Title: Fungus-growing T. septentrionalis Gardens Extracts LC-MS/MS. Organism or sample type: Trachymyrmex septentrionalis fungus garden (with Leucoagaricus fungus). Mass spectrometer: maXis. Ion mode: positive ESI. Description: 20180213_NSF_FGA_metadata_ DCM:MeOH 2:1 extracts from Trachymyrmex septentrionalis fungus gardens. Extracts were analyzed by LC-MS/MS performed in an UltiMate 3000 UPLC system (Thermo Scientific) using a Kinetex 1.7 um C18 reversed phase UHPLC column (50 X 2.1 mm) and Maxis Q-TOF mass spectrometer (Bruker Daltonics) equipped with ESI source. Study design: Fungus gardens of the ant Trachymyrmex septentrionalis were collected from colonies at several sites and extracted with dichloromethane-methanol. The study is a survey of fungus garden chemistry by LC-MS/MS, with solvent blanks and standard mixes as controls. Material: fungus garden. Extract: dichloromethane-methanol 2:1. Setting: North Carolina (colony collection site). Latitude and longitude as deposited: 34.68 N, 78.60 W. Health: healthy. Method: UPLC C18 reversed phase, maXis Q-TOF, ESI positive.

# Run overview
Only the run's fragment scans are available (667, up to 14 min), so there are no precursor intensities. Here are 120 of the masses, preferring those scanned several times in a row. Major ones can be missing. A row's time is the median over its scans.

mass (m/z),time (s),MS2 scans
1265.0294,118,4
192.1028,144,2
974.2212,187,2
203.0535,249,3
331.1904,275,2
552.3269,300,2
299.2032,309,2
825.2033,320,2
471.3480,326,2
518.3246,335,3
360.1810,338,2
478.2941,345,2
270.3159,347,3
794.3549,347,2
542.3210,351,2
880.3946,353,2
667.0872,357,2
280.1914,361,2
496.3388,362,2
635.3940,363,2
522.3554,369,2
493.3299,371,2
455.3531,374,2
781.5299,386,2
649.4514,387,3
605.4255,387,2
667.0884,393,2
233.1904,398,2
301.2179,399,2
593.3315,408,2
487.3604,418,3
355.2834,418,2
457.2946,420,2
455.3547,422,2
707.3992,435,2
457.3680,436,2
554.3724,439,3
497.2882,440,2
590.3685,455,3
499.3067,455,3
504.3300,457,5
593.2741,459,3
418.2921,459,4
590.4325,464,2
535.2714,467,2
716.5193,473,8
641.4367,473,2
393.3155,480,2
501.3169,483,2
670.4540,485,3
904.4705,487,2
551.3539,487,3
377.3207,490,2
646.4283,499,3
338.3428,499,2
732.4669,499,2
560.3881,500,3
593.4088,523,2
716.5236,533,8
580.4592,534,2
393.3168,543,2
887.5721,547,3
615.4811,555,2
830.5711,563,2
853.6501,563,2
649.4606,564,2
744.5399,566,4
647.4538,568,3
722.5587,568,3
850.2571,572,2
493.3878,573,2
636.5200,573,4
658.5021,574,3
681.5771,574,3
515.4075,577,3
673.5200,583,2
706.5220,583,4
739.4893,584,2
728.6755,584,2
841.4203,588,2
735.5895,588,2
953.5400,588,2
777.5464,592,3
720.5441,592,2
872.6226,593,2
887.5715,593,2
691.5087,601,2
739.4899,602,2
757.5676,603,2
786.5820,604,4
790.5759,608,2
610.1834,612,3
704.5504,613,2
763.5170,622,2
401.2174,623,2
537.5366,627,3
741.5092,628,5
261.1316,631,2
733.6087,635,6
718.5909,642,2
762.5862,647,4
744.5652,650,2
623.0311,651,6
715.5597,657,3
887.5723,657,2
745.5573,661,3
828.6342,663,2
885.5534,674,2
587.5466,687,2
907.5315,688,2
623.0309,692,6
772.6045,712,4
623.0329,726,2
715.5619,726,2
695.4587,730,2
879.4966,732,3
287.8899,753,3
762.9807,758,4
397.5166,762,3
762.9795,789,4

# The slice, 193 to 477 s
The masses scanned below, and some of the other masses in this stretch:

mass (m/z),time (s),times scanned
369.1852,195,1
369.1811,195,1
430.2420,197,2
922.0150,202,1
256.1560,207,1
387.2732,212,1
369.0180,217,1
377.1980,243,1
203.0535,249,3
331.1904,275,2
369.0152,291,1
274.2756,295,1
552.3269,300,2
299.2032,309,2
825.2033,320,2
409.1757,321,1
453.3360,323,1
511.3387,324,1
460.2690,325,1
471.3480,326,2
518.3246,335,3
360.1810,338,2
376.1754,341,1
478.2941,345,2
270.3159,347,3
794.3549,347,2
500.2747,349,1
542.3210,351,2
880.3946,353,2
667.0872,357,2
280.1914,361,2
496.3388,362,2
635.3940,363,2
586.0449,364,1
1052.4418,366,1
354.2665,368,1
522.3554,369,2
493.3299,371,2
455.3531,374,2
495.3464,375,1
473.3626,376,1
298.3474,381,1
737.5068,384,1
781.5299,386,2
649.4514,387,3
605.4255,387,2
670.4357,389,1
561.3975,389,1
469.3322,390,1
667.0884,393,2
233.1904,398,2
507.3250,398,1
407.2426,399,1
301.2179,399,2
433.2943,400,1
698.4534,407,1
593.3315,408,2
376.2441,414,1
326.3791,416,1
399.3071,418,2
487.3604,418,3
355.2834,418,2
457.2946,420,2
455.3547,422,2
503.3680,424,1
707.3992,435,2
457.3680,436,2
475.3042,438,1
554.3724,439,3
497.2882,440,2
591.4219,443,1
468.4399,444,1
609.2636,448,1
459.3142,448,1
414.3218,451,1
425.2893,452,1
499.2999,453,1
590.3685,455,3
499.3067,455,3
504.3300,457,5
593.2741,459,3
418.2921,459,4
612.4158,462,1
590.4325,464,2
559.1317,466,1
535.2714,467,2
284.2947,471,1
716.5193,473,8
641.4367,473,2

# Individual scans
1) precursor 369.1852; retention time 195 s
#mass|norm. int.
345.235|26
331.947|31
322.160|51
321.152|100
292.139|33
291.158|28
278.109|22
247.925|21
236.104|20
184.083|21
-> Formula: undetermined. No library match.

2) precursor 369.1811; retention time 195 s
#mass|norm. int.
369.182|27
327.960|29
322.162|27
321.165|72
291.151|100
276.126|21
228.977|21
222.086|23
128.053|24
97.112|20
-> Ion C21H25N2O4+, likely [M+H]+ of C21H24N2O4; structure open. Much of the strong signal is not assigned to this ion.

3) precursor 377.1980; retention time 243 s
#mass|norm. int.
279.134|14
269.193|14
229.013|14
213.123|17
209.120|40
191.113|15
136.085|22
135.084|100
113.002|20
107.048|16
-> Best ion formula, uncertain: C21H29O6+. Much of the strong signal is not assigned to this ion.

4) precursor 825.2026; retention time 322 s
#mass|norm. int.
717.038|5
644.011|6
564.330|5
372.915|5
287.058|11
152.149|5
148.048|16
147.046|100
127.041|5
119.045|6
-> Ion C43H37O17+, likely [M+H]+ of C43H36O17; structure open. Much of the strong signal is not assigned to this ion.

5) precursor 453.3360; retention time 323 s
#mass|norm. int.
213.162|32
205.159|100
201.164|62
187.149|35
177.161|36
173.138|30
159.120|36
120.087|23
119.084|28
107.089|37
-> The ion is C30H45O3+. Much of the strong signal is not assigned to this ion.

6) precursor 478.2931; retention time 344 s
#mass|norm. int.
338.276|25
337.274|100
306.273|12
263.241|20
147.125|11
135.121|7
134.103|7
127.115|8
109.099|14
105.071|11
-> lysophosphatidylethanolamine; LPE 18:2; C23H44NO7P; [M+H]+.
Peaks: 105.071 C8H9+; 337.274 C21H37O3+

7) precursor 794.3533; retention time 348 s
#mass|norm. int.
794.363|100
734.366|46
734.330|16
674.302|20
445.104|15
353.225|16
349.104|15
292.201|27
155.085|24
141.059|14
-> Losses from the precursor: C2H4O2 to 734.330. Low-mass fragments fit 155.085 C12H11+. Formula: undetermined. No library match.

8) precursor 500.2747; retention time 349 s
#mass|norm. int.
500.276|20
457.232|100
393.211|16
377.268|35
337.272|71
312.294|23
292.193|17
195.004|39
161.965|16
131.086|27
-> Elutes with scan 6, and the two masses fit one molecule, C23H44NO7P, as [M+H]+ there and [M+Na]+ here. Probably LPE 18:2, C23H44NO7P, as [M+Na]+. (p = 0.75).
Peaks: 131.086 C10H11+; 377.268 C21H38NaO4+; 457.232 C21H39NaO7P+ (C2H5N lost); 500.276 C23H44NNaO7P+ precursor

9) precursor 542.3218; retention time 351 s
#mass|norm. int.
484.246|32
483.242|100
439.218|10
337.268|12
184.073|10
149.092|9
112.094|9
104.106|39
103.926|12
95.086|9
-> Best ion formula, uncertain: C28H49NO7P+.

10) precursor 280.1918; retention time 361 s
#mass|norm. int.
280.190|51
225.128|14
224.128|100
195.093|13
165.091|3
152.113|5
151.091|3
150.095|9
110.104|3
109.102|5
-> Ion C16H26NO3+, likely [M+H]+ of C16H25NO3; structure open. A better scan would help confirm this. (p = 0.76).
Peaks: 109.102 C8H13+; 224.128 C12H18NO3+ (C4H8 lost); 280.190 C16H26NO3+ precursor

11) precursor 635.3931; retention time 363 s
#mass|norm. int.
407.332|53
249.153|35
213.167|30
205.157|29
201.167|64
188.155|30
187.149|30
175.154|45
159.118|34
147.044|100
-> Low-mass fragments fit 159.118 C12H15+. Formula: undetermined. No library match.

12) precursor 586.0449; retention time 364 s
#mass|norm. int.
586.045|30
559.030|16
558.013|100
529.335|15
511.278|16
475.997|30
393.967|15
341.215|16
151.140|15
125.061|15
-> Losses from the precursor: C2H4 to 558.013. Low-mass fragments fit 125.061 C7H9O2+. Formula: undetermined. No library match.

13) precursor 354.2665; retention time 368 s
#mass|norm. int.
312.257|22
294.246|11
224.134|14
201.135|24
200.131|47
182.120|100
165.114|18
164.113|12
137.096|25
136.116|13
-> Best ion formula, uncertain: C20H36NO4+. A better scan would help confirm this. Much of the strong signal is not assigned to this ion.

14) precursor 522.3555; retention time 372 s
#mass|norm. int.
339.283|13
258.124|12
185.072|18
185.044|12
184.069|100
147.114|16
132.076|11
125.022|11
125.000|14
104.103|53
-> The ion is C26H53NO7P+.

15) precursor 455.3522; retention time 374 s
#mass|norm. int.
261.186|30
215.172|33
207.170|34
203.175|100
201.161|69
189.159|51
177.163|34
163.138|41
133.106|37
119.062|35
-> The ion is C30H47O3+. A better scan would help confirm this. Much of the strong signal is not assigned to this ion.

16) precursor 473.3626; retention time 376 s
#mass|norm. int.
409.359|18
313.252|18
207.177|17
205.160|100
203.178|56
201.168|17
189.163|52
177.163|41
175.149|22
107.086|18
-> [M+H]+ of C30H48O4; probably Maslinic acid, CC1(C)CCC2(C(=O)O)CCC3(C)C(=CCC4C5(C)CC(O)C(O)C(C)(C)C5CCC43C)C2C1 or a near isomer. (p = 0.81). Class: Prenol lipids.
Peaks: 107.086 C8H11+; 175.149 C13H19+; 177.163 C13H21+; 189.163 C14H21+; 205.160 C14H21O+; 313.252 C22H33O+

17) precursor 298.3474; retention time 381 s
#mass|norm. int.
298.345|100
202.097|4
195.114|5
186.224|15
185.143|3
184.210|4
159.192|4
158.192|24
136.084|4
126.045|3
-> The ion is C20H44N+.

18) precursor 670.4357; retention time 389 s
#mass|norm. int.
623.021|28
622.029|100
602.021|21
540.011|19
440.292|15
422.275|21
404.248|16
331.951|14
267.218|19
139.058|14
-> Ion C33H60N5O9+, likely [M+H]+ of C33H59N5O9; structure open. A better scan would help confirm this. (p = 0.70).
Peaks: 267.218 C14H27N4O+; 404.248 C17H34N5O6+; 440.292 C23H40N2O6+•
Chance of each structure for C33H59N5O9 [M+H]+: Stephensiolide I, CCCCCCCCCCCC(=O)NC1C(=O)NC(CO)C(=O)NC(CO)C(=O)NC(C(C)C)C(=O)NC(C(C)CC)C(=O)OC1C: 0.24; none of these: 0.76

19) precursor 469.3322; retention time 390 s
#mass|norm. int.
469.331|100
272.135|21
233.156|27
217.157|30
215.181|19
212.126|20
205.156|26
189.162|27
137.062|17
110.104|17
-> Best ion formula, uncertain: C30H45O4+. Much of the strong signal is not assigned to this ion.

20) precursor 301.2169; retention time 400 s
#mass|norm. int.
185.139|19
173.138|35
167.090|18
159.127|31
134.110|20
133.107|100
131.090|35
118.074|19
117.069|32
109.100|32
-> Best ion formula, uncertain: C20H29O2+. A better scan would help confirm this. Much of the strong signal is not assigned to this ion.

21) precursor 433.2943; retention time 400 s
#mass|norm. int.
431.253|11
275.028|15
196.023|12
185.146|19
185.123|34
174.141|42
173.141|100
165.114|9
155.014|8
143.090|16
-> Best ion formula, uncertain: C26H41O5+. A better scan would help confirm this. Much of the strong signal is not assigned to this ion.

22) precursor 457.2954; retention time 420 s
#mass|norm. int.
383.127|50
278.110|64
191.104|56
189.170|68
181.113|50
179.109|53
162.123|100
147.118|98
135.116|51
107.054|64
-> Low-mass fragments fit 162.123 C6H16N3O2+. Formula: undetermined. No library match.

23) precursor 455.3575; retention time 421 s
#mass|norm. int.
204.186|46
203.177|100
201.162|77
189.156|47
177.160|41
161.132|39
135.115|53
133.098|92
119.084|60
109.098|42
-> Low-mass fragments fit 161.132 C12H17+. Formula: undetermined. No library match.

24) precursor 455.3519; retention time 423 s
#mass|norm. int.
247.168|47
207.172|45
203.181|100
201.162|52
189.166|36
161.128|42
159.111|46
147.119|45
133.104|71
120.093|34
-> Ion C30H47O3+, likely [M+H]+ of C30H46O3; structure open. Much of the strong signal is not assigned to this ion.

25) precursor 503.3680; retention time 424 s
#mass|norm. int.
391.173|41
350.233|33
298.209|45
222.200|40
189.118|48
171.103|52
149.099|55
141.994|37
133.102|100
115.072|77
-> Low-mass fragments fit 133.102 C10H13+. Formula: undetermined. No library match.

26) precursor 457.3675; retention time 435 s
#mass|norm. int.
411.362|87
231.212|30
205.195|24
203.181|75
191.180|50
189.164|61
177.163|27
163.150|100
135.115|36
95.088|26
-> Ion C30H49O3+, likely [M+H]+ of C30H48O3; structure open. (p = 0.94). Class: Prenol lipids.
Peaks: 177.163 C13H21+; 189.164 C14H21+; 191.180 C14H23+; 203.181 C15H23+; 205.195 C15H25+; 231.212 C17H27+; 411.362 C29H47O+ (CH2O2 lost)

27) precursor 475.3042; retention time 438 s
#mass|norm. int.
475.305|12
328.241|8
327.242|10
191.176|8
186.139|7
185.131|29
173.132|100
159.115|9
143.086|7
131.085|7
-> Best ion formula, uncertain: C28H43O6+. (p = 0.61).
Peaks: 131.085 C10H11+; 143.086 C11H11+; 173.132 C13H17+; 475.305 C28H43O6+ precursor

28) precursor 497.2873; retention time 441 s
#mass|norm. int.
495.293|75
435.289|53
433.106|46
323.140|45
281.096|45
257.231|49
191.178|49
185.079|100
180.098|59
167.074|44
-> Best ion formula, uncertain: C28H42NaO6+. This ion alone may not settle the call.

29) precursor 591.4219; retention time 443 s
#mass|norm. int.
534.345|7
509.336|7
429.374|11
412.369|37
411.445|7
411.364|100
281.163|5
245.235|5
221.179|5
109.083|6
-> Best ion formula, uncertain: C35H59O7+. (p = 0.57).
Peaks: 411.364 C29H47O+; 429.374 C29H49O2+

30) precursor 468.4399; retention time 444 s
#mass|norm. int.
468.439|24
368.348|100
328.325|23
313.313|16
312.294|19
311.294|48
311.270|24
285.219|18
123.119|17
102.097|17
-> Best ion formula, uncertain: C29H58NO3+. Much of the strong signal is not assigned to this ion.

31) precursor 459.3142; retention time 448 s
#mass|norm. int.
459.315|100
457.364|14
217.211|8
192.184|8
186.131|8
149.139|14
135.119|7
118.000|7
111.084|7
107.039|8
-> Low-mass fragments fit 149.139 C5H17N4O+. Formula: undetermined. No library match.

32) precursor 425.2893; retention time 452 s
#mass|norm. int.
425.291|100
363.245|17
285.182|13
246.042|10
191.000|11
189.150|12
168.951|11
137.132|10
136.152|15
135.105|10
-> Low-mass fragments fit 137.132 C10H17+. Formula: undetermined. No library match.

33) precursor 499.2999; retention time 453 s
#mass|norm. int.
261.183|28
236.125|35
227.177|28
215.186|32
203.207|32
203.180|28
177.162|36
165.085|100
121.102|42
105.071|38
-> Low-mass fragments fit 121.102 C9H13+, 105.071 C8H9+. Formula: undetermined. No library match.

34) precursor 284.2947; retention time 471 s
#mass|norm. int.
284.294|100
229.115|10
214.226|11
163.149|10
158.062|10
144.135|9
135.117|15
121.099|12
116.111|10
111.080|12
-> Ion C18H38NO+, likely [M+H]+ of C18H37NO; structure open.

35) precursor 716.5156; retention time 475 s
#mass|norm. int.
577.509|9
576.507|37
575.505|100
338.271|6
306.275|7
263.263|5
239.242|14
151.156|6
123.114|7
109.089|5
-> A weak lead: PE 34:2, C39H74NO8P, [M+H]+. A better scan would help confirm this. (p = 0.62).
Peaks: 338.271 C20H36NO3+; 575.505 C37H67O4+

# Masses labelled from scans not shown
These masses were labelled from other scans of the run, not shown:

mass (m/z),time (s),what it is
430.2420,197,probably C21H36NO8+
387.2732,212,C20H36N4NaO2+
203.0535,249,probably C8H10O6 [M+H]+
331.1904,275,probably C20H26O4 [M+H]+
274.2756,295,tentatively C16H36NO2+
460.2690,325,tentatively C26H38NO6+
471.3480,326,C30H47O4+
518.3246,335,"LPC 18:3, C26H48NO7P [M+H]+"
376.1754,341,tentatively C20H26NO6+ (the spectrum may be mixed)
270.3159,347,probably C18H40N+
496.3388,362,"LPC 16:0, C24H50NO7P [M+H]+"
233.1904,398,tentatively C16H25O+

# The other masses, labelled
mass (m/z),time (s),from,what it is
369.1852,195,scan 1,unlabelled
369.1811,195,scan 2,probably C21H24N2O4 [M+H]+ (the spectrum may be mixed)
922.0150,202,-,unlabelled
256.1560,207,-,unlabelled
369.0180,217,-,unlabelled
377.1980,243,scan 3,tentatively C21H29O6+ (the spectrum may be mixed)
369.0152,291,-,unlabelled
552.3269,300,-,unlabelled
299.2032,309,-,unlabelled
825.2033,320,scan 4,probably C43H36O17 [M+H]+ (the spectrum may be mixed)
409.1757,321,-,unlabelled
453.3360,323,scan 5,probably C30H45O3+ (the spectrum may be mixed)
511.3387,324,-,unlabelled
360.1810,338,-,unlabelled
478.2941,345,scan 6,"LPE 18:2, C23H44NO7P [M+H]+"
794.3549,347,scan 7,unlabelled
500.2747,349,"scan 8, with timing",probably [M+Na]+ of the molecule that gives 478.2941 (LPE 18:2)
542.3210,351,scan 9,tentatively C28H49NO7P+
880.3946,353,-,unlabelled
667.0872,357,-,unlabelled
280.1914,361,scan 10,probably C16H25NO3 [M+H]+
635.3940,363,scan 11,unlabelled
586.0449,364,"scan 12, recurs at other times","unlabelled (perhaps background, or a peak's tail)"
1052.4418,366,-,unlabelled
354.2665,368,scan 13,tentatively C20H36NO4+ (the spectrum may be mixed)
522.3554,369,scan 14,probably C26H53NO7P+
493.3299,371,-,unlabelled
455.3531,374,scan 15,probably C30H47O3+ (the spectrum may be mixed)
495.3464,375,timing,probably [M+Na]+ of the molecule that gives 473.3626 (likely Maslinic acid or an isomer)
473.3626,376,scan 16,"likely Maslinic acid or an isomer, C30H48O4 [M+H]+"
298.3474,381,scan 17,probably C20H44N+
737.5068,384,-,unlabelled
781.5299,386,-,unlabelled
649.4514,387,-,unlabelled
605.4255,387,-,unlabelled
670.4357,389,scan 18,probably C33H59N5O9 [M+H]+
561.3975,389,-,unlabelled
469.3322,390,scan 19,tentatively C30H45O4+ (the spectrum may be mixed)
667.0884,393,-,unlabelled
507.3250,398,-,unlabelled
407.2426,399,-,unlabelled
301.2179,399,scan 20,tentatively C20H29O2+ (the spectrum may be mixed)
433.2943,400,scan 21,tentatively C26H41O5+ (the spectrum may be mixed)
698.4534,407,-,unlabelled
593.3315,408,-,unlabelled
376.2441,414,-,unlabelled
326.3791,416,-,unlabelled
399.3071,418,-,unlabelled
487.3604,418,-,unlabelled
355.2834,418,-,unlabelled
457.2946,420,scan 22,unlabelled
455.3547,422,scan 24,probably C30H46O3 [M+H]+ (the spectrum may be mixed)
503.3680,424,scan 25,unlabelled
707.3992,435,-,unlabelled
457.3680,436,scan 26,probably C30H48O3 [M+H]+
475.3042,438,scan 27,tentatively C28H43O6+
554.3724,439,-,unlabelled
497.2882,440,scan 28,tentatively C28H42NaO6+
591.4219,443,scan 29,tentatively C35H59O7+
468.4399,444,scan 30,tentatively C29H58NO3+ (the spectrum may be mixed)
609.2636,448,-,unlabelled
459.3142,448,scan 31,unlabelled
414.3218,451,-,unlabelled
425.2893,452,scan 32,unlabelled
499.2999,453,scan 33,unlabelled
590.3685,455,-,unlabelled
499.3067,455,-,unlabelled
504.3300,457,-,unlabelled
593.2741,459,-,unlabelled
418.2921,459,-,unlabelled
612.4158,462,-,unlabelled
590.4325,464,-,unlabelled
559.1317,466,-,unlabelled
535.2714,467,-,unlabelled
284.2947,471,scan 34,probably C18H37NO [M+H]+
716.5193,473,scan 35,"tentatively PE 34:2, C39H74NO8P [M+H]+"
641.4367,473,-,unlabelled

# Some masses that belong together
- At 345 s, 2 masses probably come from one molecule, LPE 18:2 (C23H44NO7P): 478.2941 [M+H]+ and 500.2747 [M+Na]+.
- At 376 s, 2 masses probably come from one molecule, likely Maslinic acid or an isomer (C30H48O4): 473.3626 [M+H]+ and 495.3464 [M+Na]+.